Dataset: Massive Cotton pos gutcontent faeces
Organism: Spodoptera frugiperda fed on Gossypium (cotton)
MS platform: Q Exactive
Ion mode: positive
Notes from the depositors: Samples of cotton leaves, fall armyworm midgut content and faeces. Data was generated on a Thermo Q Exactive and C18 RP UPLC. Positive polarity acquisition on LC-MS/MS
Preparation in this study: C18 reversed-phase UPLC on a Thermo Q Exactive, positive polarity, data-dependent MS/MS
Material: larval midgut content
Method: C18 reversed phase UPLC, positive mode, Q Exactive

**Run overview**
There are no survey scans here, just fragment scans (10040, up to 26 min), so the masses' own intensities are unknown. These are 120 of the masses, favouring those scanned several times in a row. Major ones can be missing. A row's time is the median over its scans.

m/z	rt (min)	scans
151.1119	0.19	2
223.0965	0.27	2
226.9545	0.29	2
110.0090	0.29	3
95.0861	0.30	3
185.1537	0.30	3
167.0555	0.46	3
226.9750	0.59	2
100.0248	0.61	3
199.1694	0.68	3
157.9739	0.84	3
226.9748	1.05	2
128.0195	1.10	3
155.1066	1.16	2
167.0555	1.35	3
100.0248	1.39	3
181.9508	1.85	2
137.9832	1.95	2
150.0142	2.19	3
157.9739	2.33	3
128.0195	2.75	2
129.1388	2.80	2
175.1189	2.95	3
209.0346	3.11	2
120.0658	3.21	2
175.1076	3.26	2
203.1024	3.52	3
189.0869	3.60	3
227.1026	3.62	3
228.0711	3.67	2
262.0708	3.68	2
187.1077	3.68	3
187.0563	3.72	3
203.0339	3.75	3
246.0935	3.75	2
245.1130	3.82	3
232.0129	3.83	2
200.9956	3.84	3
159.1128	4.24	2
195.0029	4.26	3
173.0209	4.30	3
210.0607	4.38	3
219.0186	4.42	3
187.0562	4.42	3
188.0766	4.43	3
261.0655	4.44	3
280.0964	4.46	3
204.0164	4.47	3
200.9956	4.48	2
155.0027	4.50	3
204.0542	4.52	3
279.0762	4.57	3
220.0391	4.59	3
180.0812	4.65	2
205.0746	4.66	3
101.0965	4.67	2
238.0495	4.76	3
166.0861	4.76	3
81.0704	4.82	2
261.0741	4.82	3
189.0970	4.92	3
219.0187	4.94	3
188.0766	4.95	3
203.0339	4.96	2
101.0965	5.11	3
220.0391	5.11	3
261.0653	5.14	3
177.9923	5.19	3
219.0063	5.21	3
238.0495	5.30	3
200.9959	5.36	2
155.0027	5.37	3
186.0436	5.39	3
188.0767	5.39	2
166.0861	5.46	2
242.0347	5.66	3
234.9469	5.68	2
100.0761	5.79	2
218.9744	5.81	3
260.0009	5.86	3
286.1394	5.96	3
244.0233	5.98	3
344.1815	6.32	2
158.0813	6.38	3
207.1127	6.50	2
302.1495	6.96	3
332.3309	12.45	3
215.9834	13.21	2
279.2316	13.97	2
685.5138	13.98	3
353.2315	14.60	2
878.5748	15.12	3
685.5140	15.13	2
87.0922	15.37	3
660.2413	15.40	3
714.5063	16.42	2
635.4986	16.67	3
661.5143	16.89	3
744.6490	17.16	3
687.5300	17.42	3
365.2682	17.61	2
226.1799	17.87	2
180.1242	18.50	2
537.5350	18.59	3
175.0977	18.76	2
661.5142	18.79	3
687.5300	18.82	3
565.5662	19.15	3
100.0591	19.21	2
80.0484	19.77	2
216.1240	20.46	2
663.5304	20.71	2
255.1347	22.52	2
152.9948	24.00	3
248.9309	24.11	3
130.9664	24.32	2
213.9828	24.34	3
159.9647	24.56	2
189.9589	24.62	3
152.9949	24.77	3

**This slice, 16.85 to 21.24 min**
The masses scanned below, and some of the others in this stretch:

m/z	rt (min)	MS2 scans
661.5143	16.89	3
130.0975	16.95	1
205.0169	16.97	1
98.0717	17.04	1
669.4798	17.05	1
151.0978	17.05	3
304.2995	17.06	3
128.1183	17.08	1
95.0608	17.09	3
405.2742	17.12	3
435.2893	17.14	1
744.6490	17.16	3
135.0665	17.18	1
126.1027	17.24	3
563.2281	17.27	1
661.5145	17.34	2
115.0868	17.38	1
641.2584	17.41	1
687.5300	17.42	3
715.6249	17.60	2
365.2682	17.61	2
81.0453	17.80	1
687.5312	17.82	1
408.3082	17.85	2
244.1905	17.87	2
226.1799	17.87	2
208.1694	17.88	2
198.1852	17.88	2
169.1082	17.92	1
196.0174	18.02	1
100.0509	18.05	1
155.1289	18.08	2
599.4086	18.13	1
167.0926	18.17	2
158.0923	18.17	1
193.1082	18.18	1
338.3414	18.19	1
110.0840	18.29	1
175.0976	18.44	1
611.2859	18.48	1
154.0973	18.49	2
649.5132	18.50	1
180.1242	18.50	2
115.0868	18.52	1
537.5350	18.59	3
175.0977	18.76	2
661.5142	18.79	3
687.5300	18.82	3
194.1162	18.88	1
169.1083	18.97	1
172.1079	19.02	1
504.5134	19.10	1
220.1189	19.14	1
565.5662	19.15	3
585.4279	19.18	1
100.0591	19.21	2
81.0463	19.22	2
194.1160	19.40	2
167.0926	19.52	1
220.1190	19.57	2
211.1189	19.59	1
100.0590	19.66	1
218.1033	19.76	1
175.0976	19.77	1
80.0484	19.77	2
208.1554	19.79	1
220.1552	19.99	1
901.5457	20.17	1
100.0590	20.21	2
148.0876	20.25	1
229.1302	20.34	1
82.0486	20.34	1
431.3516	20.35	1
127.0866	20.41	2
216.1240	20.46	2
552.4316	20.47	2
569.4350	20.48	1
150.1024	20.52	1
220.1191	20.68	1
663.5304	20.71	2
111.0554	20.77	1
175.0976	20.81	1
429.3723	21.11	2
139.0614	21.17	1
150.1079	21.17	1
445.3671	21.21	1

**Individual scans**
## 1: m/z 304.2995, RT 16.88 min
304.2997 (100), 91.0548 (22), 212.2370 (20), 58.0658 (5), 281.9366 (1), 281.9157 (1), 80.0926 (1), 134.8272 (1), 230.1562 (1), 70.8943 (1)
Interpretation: Benzododecinium, CCCCCCCCCCCC[N+](C)(C)Cc1ccccc1 or a close isomer (C21H38N, [M]+). Class: Benzene and substituted derivatives.
Peaks:
- 58.0658 C3H8N+
- 91.0548 C7H7+
- 212.2370 C14H30N+ (C7H8 lost)
- 304.2997 C21H38N+ (precursor)

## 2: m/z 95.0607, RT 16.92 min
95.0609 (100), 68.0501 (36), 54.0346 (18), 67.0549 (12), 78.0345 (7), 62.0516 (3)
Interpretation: Composition C5H7N2+; not identified further.
Peaks:
- 54.0346 C3H4N+ (C2H3N lost)
- 68.0501 C4H6N+ (HCN lost)
- 78.0345 C5H4N+ (NH3 lost)
- 95.0609 C5H7N2+ (precursor)

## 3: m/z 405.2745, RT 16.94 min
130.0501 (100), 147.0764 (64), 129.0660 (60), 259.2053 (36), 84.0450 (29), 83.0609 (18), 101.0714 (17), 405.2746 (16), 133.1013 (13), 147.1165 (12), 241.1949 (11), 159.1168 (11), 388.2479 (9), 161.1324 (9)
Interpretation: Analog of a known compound (CCCCCCCCCCCC(=O)NC(CCC(N)=O)C(=O)O); mass difference +76.0313, +C6H4. So [M+H]+ of C23H36N2O4. The scaffold is a hypothesis.
Peaks:
- 83.0609 C4H7N2+
- 84.0450 C4H6NO+
- 101.0714 C4H9N2O+
- 129.0660 C5H9N2O2+
- 130.0501 C5H8NO3+
- 133.1013 C10H13+
- 147.0764 C5H11N2O3+
- 147.1165 C11H15+
- 159.1168 C12H15+
- 161.1324 C12H17+
- 259.2053 C18H27O+
- 388.2479 C23H34NO4+ (NH3 lost)
- 405.2746 C23H37N2O4+ (precursor)

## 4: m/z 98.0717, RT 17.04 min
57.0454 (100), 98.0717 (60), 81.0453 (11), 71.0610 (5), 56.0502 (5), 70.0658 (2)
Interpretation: Composition C4H8N3+; not identified further.
Peaks:
- 56.0502 C3H6N+ (CH2N2 lost)
- 57.0454 C2H5N2+ (C2H3N lost)
- 71.0610 C3H7N2+ (HCN lost)
- 81.0453 C4H5N2+ (NH3 lost)
- 98.0717 C4H8N3+ (precursor)

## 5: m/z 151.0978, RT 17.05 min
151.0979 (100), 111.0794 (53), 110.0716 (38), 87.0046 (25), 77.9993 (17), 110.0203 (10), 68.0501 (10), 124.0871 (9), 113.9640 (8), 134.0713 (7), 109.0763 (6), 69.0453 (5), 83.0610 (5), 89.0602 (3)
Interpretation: Composition C7H11N4+; not identified further.
Peaks:
- 68.0501 C4H6N+ (C3H5N3 lost)
- 69.0453 C3H5N2+ (C4H6N2 lost)
- 83.0610 C4H7N2+ (C3H4N2 lost)
- 109.0763 C6H9N2+ (CH2N2 lost)
- 110.0716 C5H8N3+ (C2H3N lost)
- 124.0871 C6H10N3+ (HCN lost)
- 134.0713 C7H8N3+ (NH3 lost)
- 151.0979 C7H11N4+ (precursor)

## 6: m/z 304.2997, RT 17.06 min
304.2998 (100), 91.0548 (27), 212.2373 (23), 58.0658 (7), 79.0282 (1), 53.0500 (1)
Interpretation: Benzododecinium, CCCCCCCCCCCC[N+](C)(C)Cc1ccccc1 or a close isomer (C21H38N, [M]+). Class: Benzene and substituted derivatives.
Peaks:
- 58.0658 C3H8N+
- 91.0548 C7H7+
- 212.2373 C14H30N+ (C7H8 lost)
- 304.2998 C21H38N+ (precursor)

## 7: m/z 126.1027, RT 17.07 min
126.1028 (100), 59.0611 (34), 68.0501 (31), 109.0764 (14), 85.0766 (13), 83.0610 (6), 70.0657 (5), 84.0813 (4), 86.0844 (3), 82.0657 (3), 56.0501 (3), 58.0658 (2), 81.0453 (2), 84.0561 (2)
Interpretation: Composition C6H12N3+; not identified further.
Peaks:
- 56.0501 C3H6N+ (C3H6N2 lost)
- 58.0658 C3H8N+ (C3H4N2 lost)
- 59.0611 C2H7N2+ (C4H5N lost)
- 68.0501 C4H6N+ (C2H6N2 lost)
- 70.0657 C4H8N+ (C2H4N2 lost)
- 81.0453 C4H5N2+ (C2H7N lost)
- 82.0657 C5H8N+ (CH4N2 lost)
- 83.0610 C4H7N2+ (C2H5N lost)
- 84.0561 C3H6N3+ (C3H6 lost)
- 84.0813 C5H10N+ (CH2N2 lost)
- 85.0766 C4H9N2+ (C2H3N lost)
- 109.0764 C6H9N2+ (NH3 lost)
- 126.1028 C6H12N3+ (precursor)

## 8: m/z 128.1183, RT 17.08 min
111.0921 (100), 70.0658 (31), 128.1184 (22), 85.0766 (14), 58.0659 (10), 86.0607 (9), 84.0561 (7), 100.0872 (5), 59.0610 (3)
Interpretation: Composition C6H14N3+; not identified further.
Peaks:
- 58.0659 C3H8N+ (C3H6N2 lost)
- 70.0658 C4H8N+ (C2H6N2 lost)
- 84.0561 C3H6N3+ (C3H8 lost)
- 85.0766 C4H9N2+ (C2H5N lost)
- 100.0872 C4H10N3+ (C2H4 lost)
- 111.0921 C6H11N2+ (NH3 lost)
- 128.1184 C6H14N3+ (precursor)
Candidates for C6H13N3 [M+H]+, with the chance of each:
- (2-methyl-1,4,5,6-tetrahydropyrimidin-6-yl)methanamine, CC1=NCCC(CN)N1: 0.12
- 3-(3-aminopropylamino)propanenitrile, N#CCCNCCCN: 0.06
- not listed: 0.82

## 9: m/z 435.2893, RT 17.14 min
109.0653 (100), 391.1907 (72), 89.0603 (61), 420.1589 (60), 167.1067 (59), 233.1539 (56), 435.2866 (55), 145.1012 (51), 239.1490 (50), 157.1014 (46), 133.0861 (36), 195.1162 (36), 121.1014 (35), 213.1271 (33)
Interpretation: Best ion formula, uncertain: C29H39O3+.
Peaks:
- 109.0653 C7H9O+
- 121.1014 C9H13+
- 145.1012 C11H13+
- 157.1014 C12H13+
- 167.1067 C10H15O2+
- 213.1271 C15H17O+
- 233.1539 C15H21O2+
- 435.2866 C29H39O3+ (precursor)

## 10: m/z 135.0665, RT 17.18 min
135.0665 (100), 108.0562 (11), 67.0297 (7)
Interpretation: Likely formula C6H6N4 ([M+H]+, ion C6H7N4+). This scan alone may not settle the call.
Peaks:
- 67.0297 C3H3N2+ (C3H4N2 lost)
- 108.0562 C5H6N3+ (HCN lost)
- 135.0665 C6H7N4+ (precursor)

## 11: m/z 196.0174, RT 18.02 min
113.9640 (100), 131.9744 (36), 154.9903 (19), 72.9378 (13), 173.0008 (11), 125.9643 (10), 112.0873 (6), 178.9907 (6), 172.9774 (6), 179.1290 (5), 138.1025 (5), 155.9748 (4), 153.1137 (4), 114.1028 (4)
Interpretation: Likely inorganic or metal-containing ion.

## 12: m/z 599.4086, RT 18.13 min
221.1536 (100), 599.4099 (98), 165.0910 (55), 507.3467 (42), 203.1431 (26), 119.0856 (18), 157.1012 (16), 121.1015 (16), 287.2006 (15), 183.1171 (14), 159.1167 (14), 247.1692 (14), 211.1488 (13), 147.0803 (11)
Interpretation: Best ion formula, uncertain: C40H55O4+.
Peaks:
- 119.0856 C9H11+
- 121.1015 C9H13+
- 147.0803 C10H11O+
- 157.1012 C12H13+
- 159.1167 C12H15+
- 165.0910 C10H13O2+
- 183.1171 C14H15+
- 203.1431 C14H19O+
- 211.1488 C16H19+
- 221.1536 C14H21O2+
- 247.1692 C16H23O2+
- 287.2006 C19H27O2+
- 507.3467 C33H47O4+ (C7H8 lost)
- 599.4099 C40H55O4+ (precursor)

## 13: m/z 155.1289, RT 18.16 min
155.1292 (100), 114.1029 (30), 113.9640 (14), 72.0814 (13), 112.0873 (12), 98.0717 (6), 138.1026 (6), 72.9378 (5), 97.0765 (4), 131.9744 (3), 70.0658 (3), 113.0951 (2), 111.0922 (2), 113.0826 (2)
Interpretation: Composition C7H15N4+; not identified further.
Peaks:
- 70.0658 C4H8N+ (C3H7N3 lost)
- 72.0814 C4H10N+ (C3H5N3 lost)
- 97.0765 C5H9N2+ (C2H6N2 lost)
- 98.0717 C4H8N3+ (C3H7N lost)
- 111.0922 C6H11N2+ (CH4N2 lost)
- 112.0873 C5H10N3+ (C2H5N lost)
- 113.0826 C4H9N4+ (C3H6 lost)
- 114.1029 C5H12N3+ (C2H3N lost)
- 138.1026 C7H12N3+ (NH3 lost)
- 155.1292 C7H15N4+ (precursor)

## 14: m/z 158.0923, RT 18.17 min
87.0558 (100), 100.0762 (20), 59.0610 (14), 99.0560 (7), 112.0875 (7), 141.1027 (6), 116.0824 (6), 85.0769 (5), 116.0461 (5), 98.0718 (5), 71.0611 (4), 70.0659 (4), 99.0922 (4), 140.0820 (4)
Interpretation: Composition C6H12N3O2+; not identified further.
Peaks:
- 59.0610 C2H7N2+ (C4H5NO2 lost)
- 70.0659 C4H8N+ (C2H4N2O2 lost)
- 71.0611 C3H7N2+ (C3H5NO2 lost)
- 85.0769 C4H9N2+ (C2H3NO2 lost)
- 87.0558 C3H7N2O+ (C3H5NO lost)
- 98.0718 C4H8N3+ (C2H4O2 lost)
- 99.0560 C4H7N2O+ (C2H5NO lost)
- 99.0922 C5H11N2+ (CHNO2 lost)
- 100.0762 C5H10NO+ (CH2N2O lost)
- 112.0875 C5H10N3+ (CH2O2 lost)
- 116.0461 C3H6N3O2+ (C3H6 lost)
- 116.0824 C4H10N3O+ (C2H2O lost)

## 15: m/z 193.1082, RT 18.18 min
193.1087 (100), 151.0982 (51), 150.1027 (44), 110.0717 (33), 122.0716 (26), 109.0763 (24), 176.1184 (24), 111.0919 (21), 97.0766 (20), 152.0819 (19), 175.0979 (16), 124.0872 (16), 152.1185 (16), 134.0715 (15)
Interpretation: Best ion formula, uncertain: C9H13N4O+.
Peaks:
- 97.0766 C5H9N2+ (C4H4N2O lost)
- 109.0763 C6H9N2+ (C3H4N2O lost)
- 110.0717 C5H8N3+ (C4H5NO lost)
- 111.0919 C6H11N2+ (C3H2N2O lost)
- 122.0716 C6H8N3+ (C3H5NO lost)
- 124.0872 C6H10N3+ (C3H3NO lost)
- 134.0715 C7H8N3+ (C2H5NO lost)
- 150.1027 C8H12N3+ (HNCO lost)
- 151.0982 C7H11N4+ (C2H2O lost)
- 152.0819 C7H10N3O+ (C2H3N lost)
- 175.0979 C9H11N4+ (H2O lost)
- 193.1087 C9H13N4O+ (precursor)

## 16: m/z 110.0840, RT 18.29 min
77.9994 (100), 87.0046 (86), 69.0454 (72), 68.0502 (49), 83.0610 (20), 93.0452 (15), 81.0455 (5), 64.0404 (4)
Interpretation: Low-mass fragments fit 83.0610 C4H7N2+, 69.0454 C3H5N2+, 68.0502 C4H6N+. Formula: undetermined. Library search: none.

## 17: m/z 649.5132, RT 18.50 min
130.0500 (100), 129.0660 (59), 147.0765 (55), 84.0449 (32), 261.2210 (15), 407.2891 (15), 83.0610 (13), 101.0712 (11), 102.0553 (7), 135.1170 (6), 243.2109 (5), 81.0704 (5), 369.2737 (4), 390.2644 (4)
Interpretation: Low-mass fragments fit 147.0765 C5H11N2O3+, 135.1170 C10H15+, 130.0500 C5H8NO3+, 129.0660 C5H9N2O2+, 102.0553 C4H8NO2+, 101.0712 C4H9N2O+, 84.0449 C4H6NO+, 83.0610 C4H7N2+, 81.0704 C6H9+. Often a marker: 84.0449 (glutamate or glutamine fragment); isomers are possible. Formula: undetermined. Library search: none.

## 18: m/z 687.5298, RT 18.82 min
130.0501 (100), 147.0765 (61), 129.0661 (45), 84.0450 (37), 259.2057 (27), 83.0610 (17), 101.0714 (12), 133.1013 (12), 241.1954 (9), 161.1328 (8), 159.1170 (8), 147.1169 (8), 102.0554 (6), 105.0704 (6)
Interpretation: Best ion formula, uncertain: C41H71N2O6+.
Peaks:
- 83.0610 C4H7N2+
- 84.0450 C4H6NO+
- 101.0714 C4H9N2O+
- 102.0554 C4H8NO2+
- 105.0704 C8H9+
- 129.0661 C5H9N2O2+
- 130.0501 C5H8NO3+
- 133.1013 C10H13+
- 147.0765 C5H11N2O3+
- 147.1169 C11H15+
- 159.1170 C12H15+
- 161.1328 C12H17+
- 241.1954 C18H25+
- 259.2057 C18H27O+
Candidates for C41H70N2O6 [M+H]+, with the chance of each:
- CCCCCC=CCC=CCCCCCCCC(=O)OC(C)CCCC=CCC=CCCCCCCCC(=O)NC(CCC(N)=O)C(=O)O: 0.21
- CCCCCCCCCCCC(=O)OC1CCC2(C)C(CCC3C2CCC2(C)C(C(C)CCC(=O)NC(CCC(N)=O)C(=O)O)CCC32)C1 (in silico): 0.03
- not listed: 0.76

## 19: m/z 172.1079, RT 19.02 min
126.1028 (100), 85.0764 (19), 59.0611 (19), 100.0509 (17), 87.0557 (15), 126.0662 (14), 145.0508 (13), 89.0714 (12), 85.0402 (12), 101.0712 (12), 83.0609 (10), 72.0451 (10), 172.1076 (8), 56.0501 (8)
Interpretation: Composition C7H14N3O2+; not identified further.
Peaks:
- 56.0501 C3H6N+
- 59.0611 C2H7N2+
- 72.0451 C3H6NO+
- 83.0609 C4H7N2+ (C3H7NO2 lost)
- 85.0402 C3H5N2O+ (C4H9NO lost)
- 85.0764 C4H9N2+ (C3H5NO2 lost)
- 87.0557 C3H7N2O+ (C4H7NO lost)
- 89.0714 C3H9N2O+ (C4H5NO lost)
- 100.0509 C3H6N3O+ (C4H8O lost)
- 101.0712 C4H9N2O+ (C3H5NO lost)
- 126.0662 C5H8N3O+ (C2H6O lost)
- 126.1028 C6H12N3+ (CH2O2 lost)
- 172.1076 C7H14N3O2+ (precursor)

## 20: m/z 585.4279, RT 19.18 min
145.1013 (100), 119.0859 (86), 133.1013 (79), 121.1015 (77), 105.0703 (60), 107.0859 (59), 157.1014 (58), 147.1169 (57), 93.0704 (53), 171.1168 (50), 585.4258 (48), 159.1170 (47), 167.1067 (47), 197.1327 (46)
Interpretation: [M+H]+ of C40H56O3. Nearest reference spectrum Antheraxanthin, CC(C=CC=C(C)C=CC1=C(C)CC(O)CC1(C)C)=CC=CC=C(C)C=CC=C(C)C=CC12OC1(C)CC(O)CC2(C)C; the fit is partial, so an isomer is as likely.
Peaks:
- 93.0704 C7H9+
- 105.0703 C8H9+
- 107.0859 C8H11+
- 119.0859 C9H11+
- 121.1015 C9H13+
- 133.1013 C10H13+
- 145.1013 C11H13+
- 147.1169 C11H15+
- 157.1014 C12H13+
- 159.1170 C12H15+
- 171.1168 C13H15+
- 197.1327 C15H17+
- 585.4258 C40H57O3+ (precursor)

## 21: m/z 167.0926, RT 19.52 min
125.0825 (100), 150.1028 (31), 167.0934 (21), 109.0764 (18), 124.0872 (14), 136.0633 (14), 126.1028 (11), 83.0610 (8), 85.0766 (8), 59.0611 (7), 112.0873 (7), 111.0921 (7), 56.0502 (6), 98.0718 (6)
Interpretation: Likely formula C7H10N4O ([M+H]+, ion C7H11N4O+). Class: Organonitrogen compounds.
Peaks:
- 56.0502 C3H6N+
- 59.0611 C2H7N2+
- 83.0610 C4H7N2+ (C3H4N2O lost)
- 85.0766 C4H9N2+ (C3H2N2O lost)
- 98.0718 C4H8N3+ (C3H3NO lost)
- 109.0764 C6H9N2+ (CH2N2O lost)
- 111.0921 C6H11N2+ (CN2O lost)
- 112.0873 C5H10N3+ (C2HNO lost)
- 124.0872 C6H10N3+ (HNCO lost)
- 125.0825 C5H9N4+ (C2H2O lost)
- 167.0934 C7H11N4O+ (precursor)
Candidates for C7H10N4O [M+H]+, with the chance of each:
- CC(=O)Nc1nc(C)nc(C)n1 (in silico): 0.09
- CC(=O)Nc1nnc(C)c(C)n1 (in silico): 0.05
- N-(4-amino-2-methylpyrimidin-5-yl)acetamide, CC(=O)Nc1cnc(C)nc1N: 0.04
- not listed: 0.82

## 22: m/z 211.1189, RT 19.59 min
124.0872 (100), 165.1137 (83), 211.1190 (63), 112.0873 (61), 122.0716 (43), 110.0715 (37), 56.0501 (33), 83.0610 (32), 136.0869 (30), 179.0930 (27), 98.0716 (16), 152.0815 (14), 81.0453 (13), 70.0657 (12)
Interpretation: Likely formula C9H14N4O2 ([M+H]+, ion C9H15N4O2+).
Peaks:
- 56.0501 C3H6N+
- 70.0657 C4H8N+
- 81.0453 C4H5N2+
- 83.0610 C4H7N2+
- 98.0716 C4H8N3+
- 110.0715 C5H8N3+
- 112.0873 C5H10N3+ (C4H5NO2 lost)
- 122.0716 C6H8N3+ (C3H7NO2 lost)
- 124.0872 C6H10N3+ (C3H5NO2 lost)
- 136.0869 C7H10N3+ (C2H5NO2 lost)
- 152.0815 C7H10N3O+ (C2H5NO lost)
- 165.1137 C8H13N4+ (CH2O2 lost)
- 179.0930 C8H11N4O+ (CH4O lost)
- 211.1190 C9H15N4O2+ (precursor)

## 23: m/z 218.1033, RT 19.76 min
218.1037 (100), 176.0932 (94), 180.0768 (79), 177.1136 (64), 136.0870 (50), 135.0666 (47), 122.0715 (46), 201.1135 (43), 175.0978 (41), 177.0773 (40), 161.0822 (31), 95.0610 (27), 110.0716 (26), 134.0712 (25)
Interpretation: Composition C10H12N5O+; not identified further. This ion alone may not settle the call.
Peaks:
- 95.0610 C5H7N2+
- 110.0716 C5H8N3+
- 122.0715 C6H8N3+ (C4H4N2O lost)
- 134.0712 C7H8N3+ (C3H4N2O lost)
- 135.0666 C6H7N4+ (C4H5NO lost)
- 136.0870 C7H10N3+ (C3H2N2O lost)
- 161.0822 C8H9N4+ (C2H3NO lost)
- 175.0978 C9H11N4+ (HNCO lost)
- 176.0932 C8H10N5+ (C2H2O lost)
- 177.0773 C8H9N4O+ (C2H3N lost)
- 218.1037 C10H12N5O+ (precursor)

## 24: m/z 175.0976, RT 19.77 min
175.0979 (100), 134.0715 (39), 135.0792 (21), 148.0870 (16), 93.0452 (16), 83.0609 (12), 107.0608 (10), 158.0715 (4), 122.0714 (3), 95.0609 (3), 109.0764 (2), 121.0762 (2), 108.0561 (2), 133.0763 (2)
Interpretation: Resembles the [M+H-H2O]+ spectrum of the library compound (CCc1noc(C2CN=CNC2)n1, m/z 163.0978); the precursor differs by +C. That gives C9H11N4+. The scaffold is a hypothesis.
Peaks:
- 93.0452 C5H5N2+ (C4H6N2 lost)
- 95.0609 C5H7N2+ (C4H4N2 lost)
- 107.0608 C6H7N2+ (C3H4N2 lost)
- 109.0764 C6H9N2+ (C3H2N2 lost)
- 121.0762 C7H9N2+ (C2H2N2 lost)
- 122.0714 C6H8N3+ (C3H3N lost)
- 133.0763 C8H9N2+ (CH2N2 lost)
- 134.0715 C7H8N3+ (C2H3N lost)
- 135.0792 C7H9N3+•
- 148.0870 C8H10N3+ (HCN lost)
- 175.0979 C9H11N4+ (precursor)

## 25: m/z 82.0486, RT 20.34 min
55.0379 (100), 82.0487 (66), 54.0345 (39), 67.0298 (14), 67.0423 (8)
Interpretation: Mass differences fit HCN to 55.0379. Formula: undetermined. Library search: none.

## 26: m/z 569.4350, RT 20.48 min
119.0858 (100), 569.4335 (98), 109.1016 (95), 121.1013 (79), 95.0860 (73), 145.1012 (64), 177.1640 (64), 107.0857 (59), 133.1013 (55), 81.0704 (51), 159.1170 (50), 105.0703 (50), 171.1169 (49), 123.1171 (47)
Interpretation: Level 3: C40H56O2 | [M+H]+ | Zeaxanthin or isomer | CC(C=CC=C(C)C=CC1=C(C)CC(O)CC1(C)C)=CC=CC=C(C)C=CC=C(C)C=CC1=C(C)CC(O)CC1(C)C.
Peaks:
- 95.0860 C7H11+
- 105.0703 C8H9+
- 107.0857 C8H11+
- 109.1016 C8H13+
- 119.0858 C9H11+
- 121.1013 C9H13+
- 133.1013 C10H13+
- 145.1012 C11H13+
- 159.1170 C12H15+
- 171.1169 C13H15+
- 569.4335 C40H57O2+ (precursor)

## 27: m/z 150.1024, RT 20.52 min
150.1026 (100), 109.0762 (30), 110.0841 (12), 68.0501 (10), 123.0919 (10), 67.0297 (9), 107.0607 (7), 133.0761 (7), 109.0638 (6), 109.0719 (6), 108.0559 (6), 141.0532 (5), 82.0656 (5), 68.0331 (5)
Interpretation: Composition C8H12N3+; not identified further.
Peaks:
- 67.0297 C3H3N2+ (C5H9N lost)
- 68.0501 C4H6N+ (C4H6N2 lost)
- 82.0656 C5H8N+ (C3H4N2 lost)
- 107.0607 C6H7N2+ (C2H5N lost)
- 108.0559 C5H6N3+ (C3H6 lost)
- 109.0638 C5H7N3+•
- 109.0762 C6H9N2+ (C2H3N lost)
- 123.0919 C7H11N2+ (HCN lost)
- 133.0761 C8H9N2+ (NH3 lost)
- 150.1026 C8H12N3+ (precursor)

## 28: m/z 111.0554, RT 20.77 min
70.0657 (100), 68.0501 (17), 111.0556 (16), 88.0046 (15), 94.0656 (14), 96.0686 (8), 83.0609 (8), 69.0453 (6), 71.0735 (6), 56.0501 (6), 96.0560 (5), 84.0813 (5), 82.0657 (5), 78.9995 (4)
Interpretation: Best ion formula, uncertain: C5H7N2O+. This ion alone may not settle the call.

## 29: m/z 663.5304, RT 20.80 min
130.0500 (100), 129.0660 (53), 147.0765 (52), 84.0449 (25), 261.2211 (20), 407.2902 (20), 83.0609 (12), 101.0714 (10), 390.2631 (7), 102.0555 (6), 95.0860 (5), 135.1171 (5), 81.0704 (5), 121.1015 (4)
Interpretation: Likely formula C39H70N2O6 ([M+H]+, ion C39H71N2O6+). Class: Carboxylic acids and derivatives.
Peaks:
- 81.0704 C6H9+
- 83.0609 C4H7N2+
- 84.0449 C4H6NO+
- 95.0860 C7H11+
- 101.0714 C4H9N2O+
- 102.0555 C4H8NO2+
- 121.1015 C9H13+
- 129.0660 C5H9N2O2+
- 130.0500 C5H8NO3+
- 135.1171 C10H15+
- 147.0765 C5H11N2O3+
- 261.2211 C18H29O+
- 407.2902 C23H39N2O4+
Candidates for C39H70N2O6 [M+H]+, with the chance of each:
- CCCCCC=CCC=CC(CCCCCCC(=O)NC(CCC(N)=O)C(=O)O)OC(=O)CCCCCCCCCCCCCCC (in silico): 0.19
- not listed: 0.81

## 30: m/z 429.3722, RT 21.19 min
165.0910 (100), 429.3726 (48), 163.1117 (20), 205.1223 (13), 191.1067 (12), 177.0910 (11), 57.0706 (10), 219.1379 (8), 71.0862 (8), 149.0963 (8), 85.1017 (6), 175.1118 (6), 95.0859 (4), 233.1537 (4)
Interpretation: Composition C29H49O2+; not identified further. Class: Prenol lipids.
Peaks:
- 57.0706 C4H9+
- 71.0862 C5H11+
- 85.1017 C6H13+
- 149.0963 C10H13O+
- 163.1117 C11H15O+
- 165.0910 C10H13O2+
- 175.1118 C12H15O+
- 177.0910 C11H13O2+
- 191.1067 C12H15O2+
- 205.1223 C13H17O2+
- 219.1379 C14H19O2+
- 429.3726 C29H49O2+ (precursor)

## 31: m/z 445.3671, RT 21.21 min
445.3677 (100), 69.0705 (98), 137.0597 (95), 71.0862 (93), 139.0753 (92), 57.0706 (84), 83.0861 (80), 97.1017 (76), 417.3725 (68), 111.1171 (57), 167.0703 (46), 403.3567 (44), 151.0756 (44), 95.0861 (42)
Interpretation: Composition C29H49O3+; not identified further. Class: Prenol lipids.
Peaks:
- 57.0706 C4H9+
- 69.0705 C5H9+
- 71.0862 C5H11+
- 83.0861 C6H11+
- 95.0861 C7H11+
- 97.1017 C7H13+
- 111.1171 C8H15+
- 137.0597 C8H9O2+
- 139.0753 C8H11O2+
- 151.0756 C9H11O2+
- 167.0703 C9H11O3+
- 403.3567 C27H47O2+ (C2H2O lost)
- 417.3725 C28H49O2+ (CO lost)
- 445.3677 C29H49O3+ (precursor)

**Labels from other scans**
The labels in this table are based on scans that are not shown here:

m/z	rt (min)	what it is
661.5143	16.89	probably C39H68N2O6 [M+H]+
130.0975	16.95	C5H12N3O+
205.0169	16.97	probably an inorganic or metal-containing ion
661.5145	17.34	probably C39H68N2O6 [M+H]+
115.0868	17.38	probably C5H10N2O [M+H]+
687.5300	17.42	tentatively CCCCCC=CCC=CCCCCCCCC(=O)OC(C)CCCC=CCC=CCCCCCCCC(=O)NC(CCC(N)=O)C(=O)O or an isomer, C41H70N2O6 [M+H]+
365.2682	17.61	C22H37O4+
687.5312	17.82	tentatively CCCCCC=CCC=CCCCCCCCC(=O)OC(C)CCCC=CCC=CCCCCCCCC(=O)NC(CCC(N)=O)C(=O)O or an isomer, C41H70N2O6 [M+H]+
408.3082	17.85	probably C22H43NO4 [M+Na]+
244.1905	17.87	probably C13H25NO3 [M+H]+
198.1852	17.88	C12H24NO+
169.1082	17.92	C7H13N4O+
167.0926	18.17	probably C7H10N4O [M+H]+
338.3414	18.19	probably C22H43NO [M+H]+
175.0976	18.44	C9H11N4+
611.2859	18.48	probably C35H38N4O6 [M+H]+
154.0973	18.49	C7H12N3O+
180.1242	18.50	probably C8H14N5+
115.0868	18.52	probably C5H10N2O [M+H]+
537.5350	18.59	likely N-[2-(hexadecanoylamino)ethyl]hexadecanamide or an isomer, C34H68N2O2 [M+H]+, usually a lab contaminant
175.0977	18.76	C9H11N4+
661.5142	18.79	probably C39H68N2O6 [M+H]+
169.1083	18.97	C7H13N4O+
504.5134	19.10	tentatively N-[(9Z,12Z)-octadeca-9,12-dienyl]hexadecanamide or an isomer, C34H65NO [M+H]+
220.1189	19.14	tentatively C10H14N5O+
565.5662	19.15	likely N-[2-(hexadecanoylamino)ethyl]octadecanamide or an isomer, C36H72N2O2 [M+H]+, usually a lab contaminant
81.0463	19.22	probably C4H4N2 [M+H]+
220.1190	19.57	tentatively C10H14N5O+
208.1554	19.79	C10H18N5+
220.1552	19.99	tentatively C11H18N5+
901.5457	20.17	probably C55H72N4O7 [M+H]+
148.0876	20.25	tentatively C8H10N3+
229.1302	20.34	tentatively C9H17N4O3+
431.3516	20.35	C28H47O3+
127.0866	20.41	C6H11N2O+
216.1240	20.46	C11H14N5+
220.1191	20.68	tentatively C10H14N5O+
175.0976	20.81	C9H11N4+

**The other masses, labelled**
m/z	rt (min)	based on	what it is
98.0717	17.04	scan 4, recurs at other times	C4H8N3+ (perhaps background, or a peak's tail)
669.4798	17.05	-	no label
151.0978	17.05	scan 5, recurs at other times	C7H11N4+ (perhaps background, or a peak's tail)
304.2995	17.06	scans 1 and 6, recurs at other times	Benzododecinium or an isomer, C21H38N [M]+, usually a lab contaminant (perhaps background, or a peak's tail)
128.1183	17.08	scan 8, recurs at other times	C6H14N3+ (perhaps background, or a peak's tail)
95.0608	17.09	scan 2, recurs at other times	C5H7N2+ (perhaps background, or a peak's tail)
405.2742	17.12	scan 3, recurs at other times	probably C23H36N2O4 [M+H]+ (perhaps background, or a peak's tail)
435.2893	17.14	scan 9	tentatively C29H39O3+
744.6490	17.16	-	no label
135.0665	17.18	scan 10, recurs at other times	probably C6H6N4 [M+H]+ (perhaps background, or a peak's tail)
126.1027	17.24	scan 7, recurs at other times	C6H12N3+ (perhaps background, or a peak's tail)
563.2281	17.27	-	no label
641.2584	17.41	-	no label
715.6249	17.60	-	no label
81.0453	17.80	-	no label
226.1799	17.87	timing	probably [M+H-H2O]+ of the molecule that gives 244.1905 (C13H25NO3)
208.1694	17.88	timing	probably [M+H-2H2O]+ of the molecule that gives 244.1905 (C13H25NO3)
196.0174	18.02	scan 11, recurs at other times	probably an inorganic or metal-containing ion (perhaps background, or a peak's tail)
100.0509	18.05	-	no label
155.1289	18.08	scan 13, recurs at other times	C7H15N4+ (perhaps background, or a peak's tail)
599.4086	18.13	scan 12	tentatively C40H55O4+
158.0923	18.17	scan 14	C6H12N3O2+
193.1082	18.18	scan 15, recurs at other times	tentatively C9H13N4O+ (perhaps background, or a peak's tail)
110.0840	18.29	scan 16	no label
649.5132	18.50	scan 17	no label
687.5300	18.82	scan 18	tentatively C41H71N2O6+
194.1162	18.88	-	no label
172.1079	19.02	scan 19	C7H14N3O2+
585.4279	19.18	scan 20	tentatively Antheraxanthin or an isomer, C40H56O3 [M+H]+
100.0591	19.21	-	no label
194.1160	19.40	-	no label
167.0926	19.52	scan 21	probably C7H10N4O [M+H]+
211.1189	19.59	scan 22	probably C9H14N4O2 [M+H]+
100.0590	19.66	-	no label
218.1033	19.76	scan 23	probably C10H12N5O+
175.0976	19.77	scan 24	C9H11N4+
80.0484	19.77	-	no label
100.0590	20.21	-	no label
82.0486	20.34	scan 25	no label
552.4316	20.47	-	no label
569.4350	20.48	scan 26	tentatively Zeaxanthin or an isomer, C40H56O2 [M+H]+
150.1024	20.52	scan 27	C8H12N3+
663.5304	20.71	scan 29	probably C39H70N2O6 [M+H]+
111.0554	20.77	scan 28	tentatively C5H7N2O+
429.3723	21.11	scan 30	C29H49O2+
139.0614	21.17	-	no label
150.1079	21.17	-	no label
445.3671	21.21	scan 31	C29H49O3+

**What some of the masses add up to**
- At 17.87 min, 3 masses probably come from one molecule, C13H25NO3: 244.1905 [M+H]+, 226.1799 [M+H-H2O]+ and 208.1694 [M+H-2H2O]+.